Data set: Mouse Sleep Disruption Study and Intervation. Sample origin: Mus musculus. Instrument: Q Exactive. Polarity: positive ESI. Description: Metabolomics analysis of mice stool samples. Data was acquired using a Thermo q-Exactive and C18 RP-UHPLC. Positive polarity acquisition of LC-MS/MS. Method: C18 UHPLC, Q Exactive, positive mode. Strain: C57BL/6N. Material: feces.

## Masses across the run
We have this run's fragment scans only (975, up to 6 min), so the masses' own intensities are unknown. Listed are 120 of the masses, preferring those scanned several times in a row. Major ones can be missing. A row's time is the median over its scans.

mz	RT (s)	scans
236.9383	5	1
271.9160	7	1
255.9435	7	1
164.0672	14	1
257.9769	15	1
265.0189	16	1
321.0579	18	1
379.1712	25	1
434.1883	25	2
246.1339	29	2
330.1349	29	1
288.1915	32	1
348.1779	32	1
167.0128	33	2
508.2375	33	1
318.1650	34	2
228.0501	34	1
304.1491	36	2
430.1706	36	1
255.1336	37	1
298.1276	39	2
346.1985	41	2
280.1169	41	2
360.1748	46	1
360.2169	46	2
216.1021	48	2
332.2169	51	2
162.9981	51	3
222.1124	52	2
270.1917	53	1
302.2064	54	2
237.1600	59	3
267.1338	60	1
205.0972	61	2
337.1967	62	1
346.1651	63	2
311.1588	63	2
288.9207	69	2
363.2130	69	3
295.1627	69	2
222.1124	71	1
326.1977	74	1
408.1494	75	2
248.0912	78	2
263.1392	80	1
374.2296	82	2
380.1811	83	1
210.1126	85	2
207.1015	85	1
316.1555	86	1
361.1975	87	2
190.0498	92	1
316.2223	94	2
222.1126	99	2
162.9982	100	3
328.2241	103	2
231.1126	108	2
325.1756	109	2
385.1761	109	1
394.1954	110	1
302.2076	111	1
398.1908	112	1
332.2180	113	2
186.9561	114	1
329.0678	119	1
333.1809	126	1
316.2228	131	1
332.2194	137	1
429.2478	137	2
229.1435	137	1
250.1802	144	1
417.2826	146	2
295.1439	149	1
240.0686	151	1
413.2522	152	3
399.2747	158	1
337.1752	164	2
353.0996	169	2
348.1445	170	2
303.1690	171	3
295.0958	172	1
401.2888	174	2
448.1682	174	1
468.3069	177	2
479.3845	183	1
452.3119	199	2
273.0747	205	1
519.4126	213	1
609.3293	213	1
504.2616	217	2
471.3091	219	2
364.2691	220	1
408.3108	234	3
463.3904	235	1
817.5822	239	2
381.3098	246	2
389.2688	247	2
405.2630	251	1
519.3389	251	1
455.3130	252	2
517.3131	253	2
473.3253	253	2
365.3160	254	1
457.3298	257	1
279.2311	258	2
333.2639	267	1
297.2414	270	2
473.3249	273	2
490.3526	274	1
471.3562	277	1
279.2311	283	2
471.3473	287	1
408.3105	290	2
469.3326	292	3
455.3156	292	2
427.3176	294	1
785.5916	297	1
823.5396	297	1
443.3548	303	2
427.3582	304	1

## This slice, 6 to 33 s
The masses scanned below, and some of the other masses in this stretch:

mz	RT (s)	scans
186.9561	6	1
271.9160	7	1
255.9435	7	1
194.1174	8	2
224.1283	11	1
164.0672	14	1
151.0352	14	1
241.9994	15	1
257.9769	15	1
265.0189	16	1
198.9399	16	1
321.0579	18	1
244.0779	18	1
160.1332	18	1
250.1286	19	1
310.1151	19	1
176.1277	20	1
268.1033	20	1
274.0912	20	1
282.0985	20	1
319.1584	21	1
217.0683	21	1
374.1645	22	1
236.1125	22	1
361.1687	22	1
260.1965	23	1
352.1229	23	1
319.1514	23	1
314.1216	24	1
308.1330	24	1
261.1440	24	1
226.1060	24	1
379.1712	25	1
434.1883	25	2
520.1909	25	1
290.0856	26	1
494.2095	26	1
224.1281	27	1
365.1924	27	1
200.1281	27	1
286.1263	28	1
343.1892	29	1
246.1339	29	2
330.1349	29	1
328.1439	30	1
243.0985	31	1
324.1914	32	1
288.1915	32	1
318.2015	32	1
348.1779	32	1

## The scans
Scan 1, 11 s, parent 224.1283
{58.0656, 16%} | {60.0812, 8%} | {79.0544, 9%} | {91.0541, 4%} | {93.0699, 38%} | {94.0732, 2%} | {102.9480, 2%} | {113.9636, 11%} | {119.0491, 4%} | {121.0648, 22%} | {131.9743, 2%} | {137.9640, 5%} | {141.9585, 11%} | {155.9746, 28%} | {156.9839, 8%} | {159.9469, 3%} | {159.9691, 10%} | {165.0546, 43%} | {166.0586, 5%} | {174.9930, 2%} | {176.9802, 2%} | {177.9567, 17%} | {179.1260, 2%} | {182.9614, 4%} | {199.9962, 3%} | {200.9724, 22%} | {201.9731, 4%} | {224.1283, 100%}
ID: The ion is C12H18NO3+.
Annotated peaks: 58.0656 C3H8N+; 60.0812 C3H10N+; 79.0544 C6H7+; 91.0541 C7H7+; 93.0699 C7H9+; 119.0491 C8H7O+; 121.0648 C8H9O+; 165.0546 C9H9O3+; 224.1283 C12H18NO3+ precursor

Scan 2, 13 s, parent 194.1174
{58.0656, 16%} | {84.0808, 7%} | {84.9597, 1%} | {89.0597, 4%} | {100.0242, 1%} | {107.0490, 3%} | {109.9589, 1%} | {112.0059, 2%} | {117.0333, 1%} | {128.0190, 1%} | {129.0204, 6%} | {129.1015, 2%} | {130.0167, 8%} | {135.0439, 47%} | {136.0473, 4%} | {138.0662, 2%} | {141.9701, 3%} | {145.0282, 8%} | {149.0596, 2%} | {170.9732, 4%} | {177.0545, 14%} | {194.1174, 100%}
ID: The ion is C11H16NO2+.
Annotated peaks: 58.0656 C3H8N+; 84.0808 C5H10N+; 107.0490 C7H7O+; 135.0439 C8H7O2+; 149.0596 C9H9O2+; 194.1174 C11H16NO2+ precursor

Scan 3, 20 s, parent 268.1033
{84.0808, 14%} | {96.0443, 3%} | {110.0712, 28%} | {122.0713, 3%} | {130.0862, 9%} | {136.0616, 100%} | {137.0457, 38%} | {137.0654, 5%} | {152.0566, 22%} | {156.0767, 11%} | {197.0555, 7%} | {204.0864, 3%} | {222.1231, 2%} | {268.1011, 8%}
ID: [M+H]+ of C10H13N5O4, probably Adenosine, Nc1ncnc2c1ncn2C1OC(CO)C(O)C1O. Class: Purine nucleosides.
Chance of each structure for C10H13N5O4 [M+H]+: Adenosine, Nc1ncnc2c1ncn2C1OC(CO)C(O)C1O: 0.76; other: 0.24
Annotated peaks: 84.0808 C5H10N+; 110.0712 C5H8N3+; 130.0862 C6H12NO2+; 136.0616 C5H6N5+ protonated adenine; 137.0457 C5H5N4O+; 152.0566 C5H6N5O+; 156.0767 C6H10N3O2+; 197.0555 C8H9N2O4+; 268.1011 C10H14N5O4+ precursor

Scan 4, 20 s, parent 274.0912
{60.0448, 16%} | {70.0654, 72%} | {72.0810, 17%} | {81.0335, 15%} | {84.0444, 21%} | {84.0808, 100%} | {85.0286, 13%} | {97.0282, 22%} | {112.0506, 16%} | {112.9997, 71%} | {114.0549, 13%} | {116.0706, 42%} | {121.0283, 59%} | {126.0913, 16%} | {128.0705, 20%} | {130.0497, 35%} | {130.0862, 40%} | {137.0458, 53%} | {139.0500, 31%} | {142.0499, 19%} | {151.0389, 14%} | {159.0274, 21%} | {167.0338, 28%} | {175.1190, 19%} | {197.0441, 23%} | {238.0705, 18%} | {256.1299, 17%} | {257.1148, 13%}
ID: Ion formula probably C11H16NO7+.
Annotated peaks: 60.0448 C2H6NO+; 70.0654 C4H8N+; 72.0810 C4H10N+; 81.0335 C5H5O+; 84.0444 C4H6NO+; 84.0808 C5H10N+; 85.0286 C4H5O2+; 97.0282 C5H5O2+; 114.0549 C5H8NO2+; 116.0706 C5H10NO2+; 121.0283 C7H5O2+; 126.0913 C7H12NO+; 128.0705 C6H10NO2+; 130.0497 C5H8NO3+; 130.0862 C6H12NO2+; 142.0499 C6H8NO3+; 151.0389 C8H7O3+; 167.0338 C8H7O4+; 197.0441 C9H9O5+; 238.0705 C11H12NO5+

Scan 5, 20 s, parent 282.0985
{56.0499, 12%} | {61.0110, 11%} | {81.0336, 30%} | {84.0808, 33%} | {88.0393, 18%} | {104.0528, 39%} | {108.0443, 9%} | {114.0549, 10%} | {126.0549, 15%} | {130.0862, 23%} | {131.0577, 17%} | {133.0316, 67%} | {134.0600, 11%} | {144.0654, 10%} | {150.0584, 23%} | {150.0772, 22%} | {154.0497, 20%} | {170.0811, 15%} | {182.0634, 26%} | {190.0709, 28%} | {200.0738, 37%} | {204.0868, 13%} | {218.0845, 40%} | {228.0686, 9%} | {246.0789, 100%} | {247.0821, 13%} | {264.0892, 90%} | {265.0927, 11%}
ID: Likely formula C10H19NO6S ([M+H]+, ion C10H20NO6S+).
Chance of each structure for C10H19NO6S [M+H]+: CSCCC(NCC(=O)C(O)C(O)CO)C(=O)O: 0.12; other: 0.88
Annotated peaks: 56.0499 C3H6N+; 61.0110 C2H5S+; 81.0336 C5H5O+; 84.0808 C5H10N+; 88.0393 C3H6NO2+; 104.0528 C4H10NS+; 108.0443 C6H6NO+; 114.0549 C5H8NO2+; 126.0549 C6H8NO2+; 130.0862 C6H12NO2+; 133.0316 C5H9O2S+; 134.0600 C8H8NO+; 144.0654 C6H10NO3+; 150.0584 C5H12NO2S+; 154.0497 C7H8NO3+; 170.0811 C8H12NO3+; 182.0634 C9H12NOS+; 190.0709 C7H12NO5+; 200.0738 C9H14NO2S+; 204.0868 C8H14NO5+; 218.0845 C9H16NO3S+; 228.0686 C10H14NO3S+; 246.0789 C10H16NO4S+; 264.0892 C10H18NO5S+

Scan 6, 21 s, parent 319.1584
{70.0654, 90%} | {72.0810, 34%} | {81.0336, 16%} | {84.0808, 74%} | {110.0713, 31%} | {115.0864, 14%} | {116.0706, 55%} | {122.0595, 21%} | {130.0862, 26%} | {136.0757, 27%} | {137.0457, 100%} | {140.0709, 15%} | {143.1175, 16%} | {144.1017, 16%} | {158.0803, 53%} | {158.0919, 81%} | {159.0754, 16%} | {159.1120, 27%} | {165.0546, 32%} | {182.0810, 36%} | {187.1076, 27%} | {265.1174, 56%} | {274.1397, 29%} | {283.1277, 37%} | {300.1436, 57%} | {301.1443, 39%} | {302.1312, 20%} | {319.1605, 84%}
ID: Ion formula probably C12H23N4O6+.
Annotated peaks: 70.0654 C4H8N+; 72.0810 C4H10N+; 81.0336 C5H5O+; 84.0808 C5H10N+; 110.0713 C5H8N3+; 115.0864 C5H11N2O+; 116.0706 C5H10NO2+; 122.0595 C7H8NO+; 130.0862 C6H12NO2+; 136.0757 C8H10NO+; 137.0457 C5H5N4O+; 140.0709 C7H10NO2+; 143.1175 C7H15N2O+; 144.1017 C7H14NO2+; 158.0803 C7H12NO3+; 158.0919 C6H12N3O2+; 159.0754 C6H11N2O3+; 159.1120 C7H15N2O2+; 165.0546 C9H9O3+; 182.0810 C9H12NO3+; 187.1076 C8H15N2O3+; 274.1397 C11H20N3O5+; 300.1436 C12H20N4O5+•; 319.1605 C12H23N4O6+ precursor

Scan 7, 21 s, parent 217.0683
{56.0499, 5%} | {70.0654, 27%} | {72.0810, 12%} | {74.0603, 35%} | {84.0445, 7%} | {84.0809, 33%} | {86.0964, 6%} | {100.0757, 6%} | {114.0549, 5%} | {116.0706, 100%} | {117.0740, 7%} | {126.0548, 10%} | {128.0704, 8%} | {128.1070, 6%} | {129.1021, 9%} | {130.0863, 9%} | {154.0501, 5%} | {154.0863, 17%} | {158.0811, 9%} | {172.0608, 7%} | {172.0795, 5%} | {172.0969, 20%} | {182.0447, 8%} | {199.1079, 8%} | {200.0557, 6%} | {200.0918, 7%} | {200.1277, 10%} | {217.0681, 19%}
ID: By mass alone: 114.0549 C5H8NO2+, 84.0445 C4H6NO+, 74.0603 C3H8NO+, 70.0654 C4H8N+, 56.0499 C3H6N+.

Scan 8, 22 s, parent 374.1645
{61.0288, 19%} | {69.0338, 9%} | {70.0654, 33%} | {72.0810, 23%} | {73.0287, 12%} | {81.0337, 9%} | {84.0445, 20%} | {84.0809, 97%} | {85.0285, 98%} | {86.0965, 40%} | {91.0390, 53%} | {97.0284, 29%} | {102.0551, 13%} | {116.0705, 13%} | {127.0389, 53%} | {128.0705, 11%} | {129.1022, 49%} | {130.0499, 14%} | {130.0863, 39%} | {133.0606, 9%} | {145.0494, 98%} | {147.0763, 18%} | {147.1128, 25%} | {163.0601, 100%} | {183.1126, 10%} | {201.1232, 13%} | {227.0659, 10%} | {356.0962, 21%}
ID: By mass alone: 147.1128 C6H15N2O2+, 147.0763 C5H11N2O3+, 130.0499 C5H8NO3+, 116.0705 C5H10NO2+, 102.0551 C4H8NO2+, 91.0390 C3H7O3+, 86.0965 C5H12N+, 85.0285 C4H5O2+, 84.0809 C5H10N+, 84.0445 C4H6NO+, 81.0337 C5H5O+, 73.0287 C3H5O2+, 72.0810 C4H10N+, 70.0654 C4H8N+, 69.0338 C4H5O+, 61.0288 C2H5O2+.

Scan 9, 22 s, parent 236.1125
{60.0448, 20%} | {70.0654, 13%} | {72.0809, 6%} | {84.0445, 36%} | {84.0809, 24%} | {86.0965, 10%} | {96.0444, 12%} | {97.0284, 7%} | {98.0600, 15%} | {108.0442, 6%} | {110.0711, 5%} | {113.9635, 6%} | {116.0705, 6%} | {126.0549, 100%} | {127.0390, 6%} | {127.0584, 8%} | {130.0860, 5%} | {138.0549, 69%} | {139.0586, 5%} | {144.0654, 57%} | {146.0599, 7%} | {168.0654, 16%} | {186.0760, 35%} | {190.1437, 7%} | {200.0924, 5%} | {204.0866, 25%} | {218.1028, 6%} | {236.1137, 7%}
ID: Likely Methyl 2-acetamido-2-deoxy-glucopyranoside, COC1OC(CO)C(O)C(O)C1NC(C)=O or a close isomer (C9H17NO6, [M+H]+).
Chance of each structure for C9H17NO6 [M+H]+: Methyl 2-acetamido-2-deoxy-glucopyranoside, COC1OC(CO)C(O)C(O)C1NC(C)=O: 0.29; COC1OC(CO)C(O)C(NC(C)=O)C1O: 0.04; COC1OC(C(O)CO)C(O)C1NC(C)=O: 0.03; other: 0.64
Annotated peaks: 60.0448 C2H6NO+; 70.0654 C4H8N+; 72.0809 C4H10N+; 84.0445 C4H6NO+; 84.0809 C5H10N+; 86.0965 C5H12N+; 96.0444 C5H6NO+; 97.0284 C5H5O2+; 98.0600 C5H8NO+; 108.0442 C6H6NO+; 116.0705 C5H10NO2+; 126.0549 C6H8NO2+; 127.0390 C6H7O3+; 130.0860 C6H12NO2+; 138.0549 C7H8NO2+; 144.0654 C6H10NO3+; 146.0599 C9H8NO+; 168.0654 C8H10NO3+; 186.0760 C8H12NO4+; 200.0924 C9H14NO4+; 204.0866 C8H14NO5+; 218.1028 C9H16NO5+; 236.1137 C9H18NO6+ precursor

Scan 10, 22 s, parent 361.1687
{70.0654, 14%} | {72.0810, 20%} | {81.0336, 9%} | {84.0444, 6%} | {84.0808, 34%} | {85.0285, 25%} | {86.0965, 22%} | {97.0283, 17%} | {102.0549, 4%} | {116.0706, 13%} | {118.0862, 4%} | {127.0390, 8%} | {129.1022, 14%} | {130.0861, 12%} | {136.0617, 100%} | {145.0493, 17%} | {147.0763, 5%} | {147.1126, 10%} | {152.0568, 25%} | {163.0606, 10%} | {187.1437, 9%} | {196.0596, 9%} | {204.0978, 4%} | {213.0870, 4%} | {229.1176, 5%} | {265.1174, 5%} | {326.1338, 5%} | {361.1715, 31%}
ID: Likely formula C14H24N4O7 ([M+H]+, ion C14H25N4O7+).
Annotated peaks: 70.0654 C4H8N+; 72.0810 C4H10N+; 81.0336 C5H5O+; 84.0444 C4H6NO+; 84.0808 C5H10N+; 85.0285 C4H5O2+; 86.0965 C5H12N+; 97.0283 C5H5O2+; 102.0549 C4H8NO2+; 116.0706 C5H10NO2+; 118.0862 C5H12NO2+; 127.0390 C6H7O3+; 129.1022 C6H13N2O+; 130.0861 C6H12NO2+; 145.0493 C6H9O4+; 147.0763 C5H11N2O3+; 147.1126 C6H15N2O2+; 187.1437 C9H19N2O2+; 196.0596 C9H10NO4+; 204.0978 C7H14N3O4+; 213.0870 C9H13N2O4+; 229.1176 C10H17N2O4+; 265.1174 C13H17N2O4+; 326.1338 C14H20N3O6+; 361.1715 C14H25N4O7+ precursor

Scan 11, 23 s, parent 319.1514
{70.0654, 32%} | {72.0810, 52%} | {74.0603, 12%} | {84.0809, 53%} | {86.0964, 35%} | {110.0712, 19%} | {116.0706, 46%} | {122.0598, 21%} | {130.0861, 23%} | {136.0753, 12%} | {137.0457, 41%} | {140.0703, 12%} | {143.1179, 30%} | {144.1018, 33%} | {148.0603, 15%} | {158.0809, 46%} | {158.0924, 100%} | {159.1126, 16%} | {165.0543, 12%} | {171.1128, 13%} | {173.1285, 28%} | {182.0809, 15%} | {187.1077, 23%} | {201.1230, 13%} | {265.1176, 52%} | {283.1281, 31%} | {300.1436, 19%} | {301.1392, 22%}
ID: Likely formula C13H22N2O7 ([M+H]+, ion C13H23N2O7+). A better scan would help confirm this.
Annotated peaks: 70.0654 C4H8N+; 72.0810 C4H10N+; 74.0603 C3H8NO+; 84.0809 C5H10N+; 86.0964 C5H12N+; 116.0706 C5H10NO2+; 122.0598 C7H8NO+; 130.0861 C6H12NO2+; 136.0753 C8H10NO+; 140.0703 C7H10NO2+; 143.1179 C7H15N2O+; 144.1018 C7H14NO2+; 148.0603 C5H10NO4+; 158.0809 C7H12NO3+; 159.1126 C7H15N2O2+; 165.0543 C9H9O3+; 171.1128 C8H15N2O2+; 173.1285 C8H17N2O2+; 182.0809 C9H12NO3+; 187.1077 C8H15N2O3+; 201.1230 C9H17N2O3+; 265.1176 C13H17N2O4+; 283.1281 C13H19N2O5+; 301.1392 C13H21N2O6+

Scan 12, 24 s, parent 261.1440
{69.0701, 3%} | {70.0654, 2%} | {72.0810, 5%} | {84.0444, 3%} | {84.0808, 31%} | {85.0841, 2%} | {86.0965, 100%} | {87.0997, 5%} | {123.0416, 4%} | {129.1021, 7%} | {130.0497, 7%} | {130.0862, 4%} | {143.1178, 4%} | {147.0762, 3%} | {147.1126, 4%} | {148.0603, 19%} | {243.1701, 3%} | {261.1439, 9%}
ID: C11H20N2O5, seen as [M+H]+. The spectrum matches Leu-Glu, N(C(=O)C(N)CC(C)C)C(CCC(=O)O)C(=O)O (MSI level 2). A positional isomer or stereoisomer could give the same spectrum. Compound class: Organic acids and derivatives / Carboxylic acids and derivatives.
Annotated peaks: 69.0701 C5H9+; 70.0654 C4H8N+; 72.0810 C4H10N+; 84.0444 C4H6NO+; 84.0808 C5H10N+; 86.0965 C5H12N+; 129.1021 C6H13N2O+; 130.0497 C5H8NO3+; 130.0862 C6H12NO2+; 143.1178 C7H15N2O+; 147.0762 C5H11N2O3+; 147.1126 C6H15N2O2+; 148.0603 C5H10NO4+; 261.1439 C11H21N2O5+ precursor

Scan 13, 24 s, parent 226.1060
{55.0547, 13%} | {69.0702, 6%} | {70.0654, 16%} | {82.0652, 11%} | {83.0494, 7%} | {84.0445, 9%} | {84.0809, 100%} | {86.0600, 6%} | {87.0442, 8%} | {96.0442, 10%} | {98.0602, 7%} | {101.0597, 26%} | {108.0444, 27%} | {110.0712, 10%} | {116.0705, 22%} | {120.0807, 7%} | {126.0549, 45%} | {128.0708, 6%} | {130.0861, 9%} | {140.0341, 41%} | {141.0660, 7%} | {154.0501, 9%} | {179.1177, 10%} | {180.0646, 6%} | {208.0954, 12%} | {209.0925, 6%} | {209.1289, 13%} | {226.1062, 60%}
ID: Likely formula C11H15NO4 ([M+H]+, ion C11H16NO4+).
Annotated peaks: 55.0547 C4H7+; 69.0702 C5H9+; 70.0654 C4H8N+; 82.0652 C5H8N+; 83.0494 C5H7O+; 84.0445 C4H6NO+; 84.0809 C5H10N+; 86.0600 C4H8NO+; 87.0442 C4H7O2+; 96.0442 C5H6NO+; 98.0602 C5H8NO+; 101.0597 C5H9O2+; 108.0444 C6H6NO+; 116.0705 C5H10NO2+; 120.0807 C8H10N+; 126.0549 C6H8NO2+; 128.0708 C6H10NO2+; 130.0861 C6H12NO2+; 140.0341 C6H6NO3+; 154.0501 C7H8NO3+; 180.0646 C9H10NO3+; 226.1062 C11H16NO4+ precursor

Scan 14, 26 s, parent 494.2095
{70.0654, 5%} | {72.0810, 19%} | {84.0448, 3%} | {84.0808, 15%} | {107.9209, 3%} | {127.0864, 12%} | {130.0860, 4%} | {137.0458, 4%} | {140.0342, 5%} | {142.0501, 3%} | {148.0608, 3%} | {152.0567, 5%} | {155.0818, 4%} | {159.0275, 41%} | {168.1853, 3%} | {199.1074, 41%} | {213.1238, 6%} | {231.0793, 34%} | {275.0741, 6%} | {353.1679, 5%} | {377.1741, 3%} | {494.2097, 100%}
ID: By mass alone: 142.0501 C6H8NO3+, 140.0342 C6H6NO3+, 84.0808 C5H10N+, 84.0448 C4H6NO+, 72.0810 C4H10N+, 70.0654 C4H8N+.

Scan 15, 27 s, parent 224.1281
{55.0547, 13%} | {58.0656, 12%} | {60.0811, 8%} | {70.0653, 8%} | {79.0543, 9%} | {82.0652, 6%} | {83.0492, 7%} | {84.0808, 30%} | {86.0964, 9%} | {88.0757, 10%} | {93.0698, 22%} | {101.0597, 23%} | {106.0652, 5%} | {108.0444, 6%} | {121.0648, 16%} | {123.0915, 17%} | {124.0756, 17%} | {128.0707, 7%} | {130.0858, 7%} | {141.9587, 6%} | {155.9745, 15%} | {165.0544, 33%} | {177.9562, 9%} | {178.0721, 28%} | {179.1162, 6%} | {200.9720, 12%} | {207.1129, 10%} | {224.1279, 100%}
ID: Ion formula probably C12H18NO3+.
Annotated peaks: 55.0547 C4H7+; 58.0656 C3H8N+; 60.0811 C3H10N+; 70.0653 C4H8N+; 79.0543 C6H7+; 82.0652 C5H8N+; 83.0492 C5H7O+; 84.0808 C5H10N+; 86.0964 C5H12N+; 88.0757 C4H10NO+; 93.0698 C7H9+; 101.0597 C5H9O2+; 106.0652 C7H8N+; 108.0444 C6H6NO+; 121.0648 C8H9O+; 124.0756 C7H10NO+; 128.0707 C6H10NO2+; 130.0858 C6H12NO2+; 165.0544 C9H9O3+; 224.1279 C12H18NO3+ precursor

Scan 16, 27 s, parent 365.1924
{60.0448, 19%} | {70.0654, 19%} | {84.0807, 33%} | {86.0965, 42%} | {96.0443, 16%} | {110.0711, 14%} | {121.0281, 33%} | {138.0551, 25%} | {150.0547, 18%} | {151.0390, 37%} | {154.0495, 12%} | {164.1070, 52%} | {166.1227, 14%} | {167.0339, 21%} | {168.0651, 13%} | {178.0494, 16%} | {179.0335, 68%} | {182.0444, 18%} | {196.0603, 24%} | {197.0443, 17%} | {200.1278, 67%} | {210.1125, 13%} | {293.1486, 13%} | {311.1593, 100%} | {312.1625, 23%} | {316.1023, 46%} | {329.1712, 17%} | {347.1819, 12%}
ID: Likely formula C15H28N2O8 ([M+H]+, ion C15H29N2O8+).
Annotated peaks: 60.0448 C2H6NO+; 70.0654 C4H8N+; 84.0807 C5H10N+; 86.0965 C5H12N+; 96.0443 C5H6NO+; 121.0281 C7H5O2+; 138.0551 C7H8NO2+; 150.0547 C8H8NO2+; 151.0390 C8H7O3+; 154.0495 C7H8NO3+; 164.1070 C10H14NO+; 166.1227 C10H16NO+; 167.0339 C8H7O4+; 168.0651 C8H10NO3+; 178.0494 C9H8NO3+; 179.0335 C9H7O4+; 182.0444 C8H8NO4+; 196.0603 C9H10NO4+; 197.0443 C9H9O5+; 200.1278 C10H18NO3+; 293.1486 C15H21N2O4+; 311.1593 C15H23N2O5+; 329.1712 C15H25N2O6+; 347.1819 C15H27N2O7+

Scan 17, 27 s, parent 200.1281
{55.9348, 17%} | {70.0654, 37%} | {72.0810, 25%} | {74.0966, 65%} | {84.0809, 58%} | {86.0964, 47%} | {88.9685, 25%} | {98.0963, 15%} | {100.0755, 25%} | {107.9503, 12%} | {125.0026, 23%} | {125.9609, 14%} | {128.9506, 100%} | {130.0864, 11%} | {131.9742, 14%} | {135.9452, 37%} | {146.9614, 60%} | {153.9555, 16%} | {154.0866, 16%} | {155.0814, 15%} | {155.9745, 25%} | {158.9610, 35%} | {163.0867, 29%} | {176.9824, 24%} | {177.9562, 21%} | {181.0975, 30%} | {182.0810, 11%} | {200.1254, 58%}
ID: Neutral losses: C2H6O to 154.0866. By mass alone: 154.0866 C8H12NO2+, 98.0963 C6H12N+, 86.0964 C5H12N+, 84.0809 C5H10N+, 74.0966 C4H12N+, 72.0810 C4H10N+, 70.0654 C4H8N+.

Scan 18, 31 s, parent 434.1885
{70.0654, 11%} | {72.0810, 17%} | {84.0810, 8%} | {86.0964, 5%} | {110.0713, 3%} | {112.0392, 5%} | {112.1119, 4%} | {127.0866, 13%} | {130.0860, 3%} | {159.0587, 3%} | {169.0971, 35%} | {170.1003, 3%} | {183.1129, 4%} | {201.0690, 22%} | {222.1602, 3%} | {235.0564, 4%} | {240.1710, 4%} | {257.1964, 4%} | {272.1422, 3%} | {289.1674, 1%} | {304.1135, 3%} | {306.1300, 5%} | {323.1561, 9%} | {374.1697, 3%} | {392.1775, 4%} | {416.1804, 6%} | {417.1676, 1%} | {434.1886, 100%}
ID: Likely formula C17H31N5O4S2 ([M+H]+, ion C17H32N5O4S2+). Class: Carboxylic acids and derivatives.
Annotated peaks: 70.0654 C4H8N+; 72.0810 C4H10N+; 84.0810 C5H10N+; 86.0964 C5H12N+; 110.0713 C5H8N3+; 112.0392 C5H6NO2+; 112.1119 C7H14N+; 127.0866 C6H11N2O+; 130.0860 C6H12NO2+; 159.0587 C6H11N2OS+; 169.0971 C8H13N2O2+; 183.1129 C9H15N2O2+; 222.1602 C12H20N3O+; 240.1710 C12H22N3O2+; 257.1964 C12H25N4O2+; 272.1422 C12H22N3O2S+; 304.1135 C12H22N3O2S2+; 306.1300 C12H24N3O2S2+; 323.1561 C12H27N4O2S2+; 392.1775 C15H30N5O3S2+; 416.1804 C17H30N5O3S2+; 434.1886 C17H32N5O4S2+ precursor

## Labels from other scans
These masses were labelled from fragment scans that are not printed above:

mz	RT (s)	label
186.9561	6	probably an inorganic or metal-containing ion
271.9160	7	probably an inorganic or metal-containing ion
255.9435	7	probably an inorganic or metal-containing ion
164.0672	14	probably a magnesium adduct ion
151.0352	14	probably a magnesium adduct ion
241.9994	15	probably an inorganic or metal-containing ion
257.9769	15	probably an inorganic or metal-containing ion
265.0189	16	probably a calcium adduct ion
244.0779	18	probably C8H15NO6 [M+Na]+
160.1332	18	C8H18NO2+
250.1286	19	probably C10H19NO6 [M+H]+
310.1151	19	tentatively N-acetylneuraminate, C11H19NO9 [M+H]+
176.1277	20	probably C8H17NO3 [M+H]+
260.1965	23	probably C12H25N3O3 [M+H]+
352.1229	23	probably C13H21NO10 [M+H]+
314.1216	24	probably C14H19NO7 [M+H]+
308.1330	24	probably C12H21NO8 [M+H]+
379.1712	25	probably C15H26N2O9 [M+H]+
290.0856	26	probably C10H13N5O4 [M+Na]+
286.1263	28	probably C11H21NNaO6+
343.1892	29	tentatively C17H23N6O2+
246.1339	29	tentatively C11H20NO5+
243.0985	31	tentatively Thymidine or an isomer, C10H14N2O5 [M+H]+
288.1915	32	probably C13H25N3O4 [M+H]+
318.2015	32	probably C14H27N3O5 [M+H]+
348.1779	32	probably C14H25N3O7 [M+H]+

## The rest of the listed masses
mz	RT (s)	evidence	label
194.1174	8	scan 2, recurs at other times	C11H16NO2+ (perhaps background, or a peak's tail)
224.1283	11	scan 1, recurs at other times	C12H18NO3+ (perhaps background, or a peak's tail)
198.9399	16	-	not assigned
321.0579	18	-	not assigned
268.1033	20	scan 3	likely Adenosine, C10H13N5O4 [M+H]+
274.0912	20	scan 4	tentatively C11H16NO7+
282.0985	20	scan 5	probably C10H19NO6S [M+H]+
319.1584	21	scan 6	tentatively C12H23N4O6+
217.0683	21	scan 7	not assigned
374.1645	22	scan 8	not assigned
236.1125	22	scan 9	likely Methyl 2-acetamido-2-deoxy-glucopyranoside or an isomer, C9H17NO6 [M+H]+
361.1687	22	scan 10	probably C14H24N4O7 [M+H]+
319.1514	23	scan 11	probably C13H22N2O7 [M+H]+
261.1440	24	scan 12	putatively Leu-Glu or an isomer, C11H20N2O5 [M+H]+
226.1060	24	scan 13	probably C11H15NO4 [M+H]+
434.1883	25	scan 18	probably C17H31N5O4S2 [M+H]+
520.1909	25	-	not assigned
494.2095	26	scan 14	not assigned
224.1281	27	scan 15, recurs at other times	tentatively C12H18NO3+ (perhaps background, or a peak's tail)
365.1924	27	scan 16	probably C15H28N2O8 [M+H]+
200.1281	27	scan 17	not assigned
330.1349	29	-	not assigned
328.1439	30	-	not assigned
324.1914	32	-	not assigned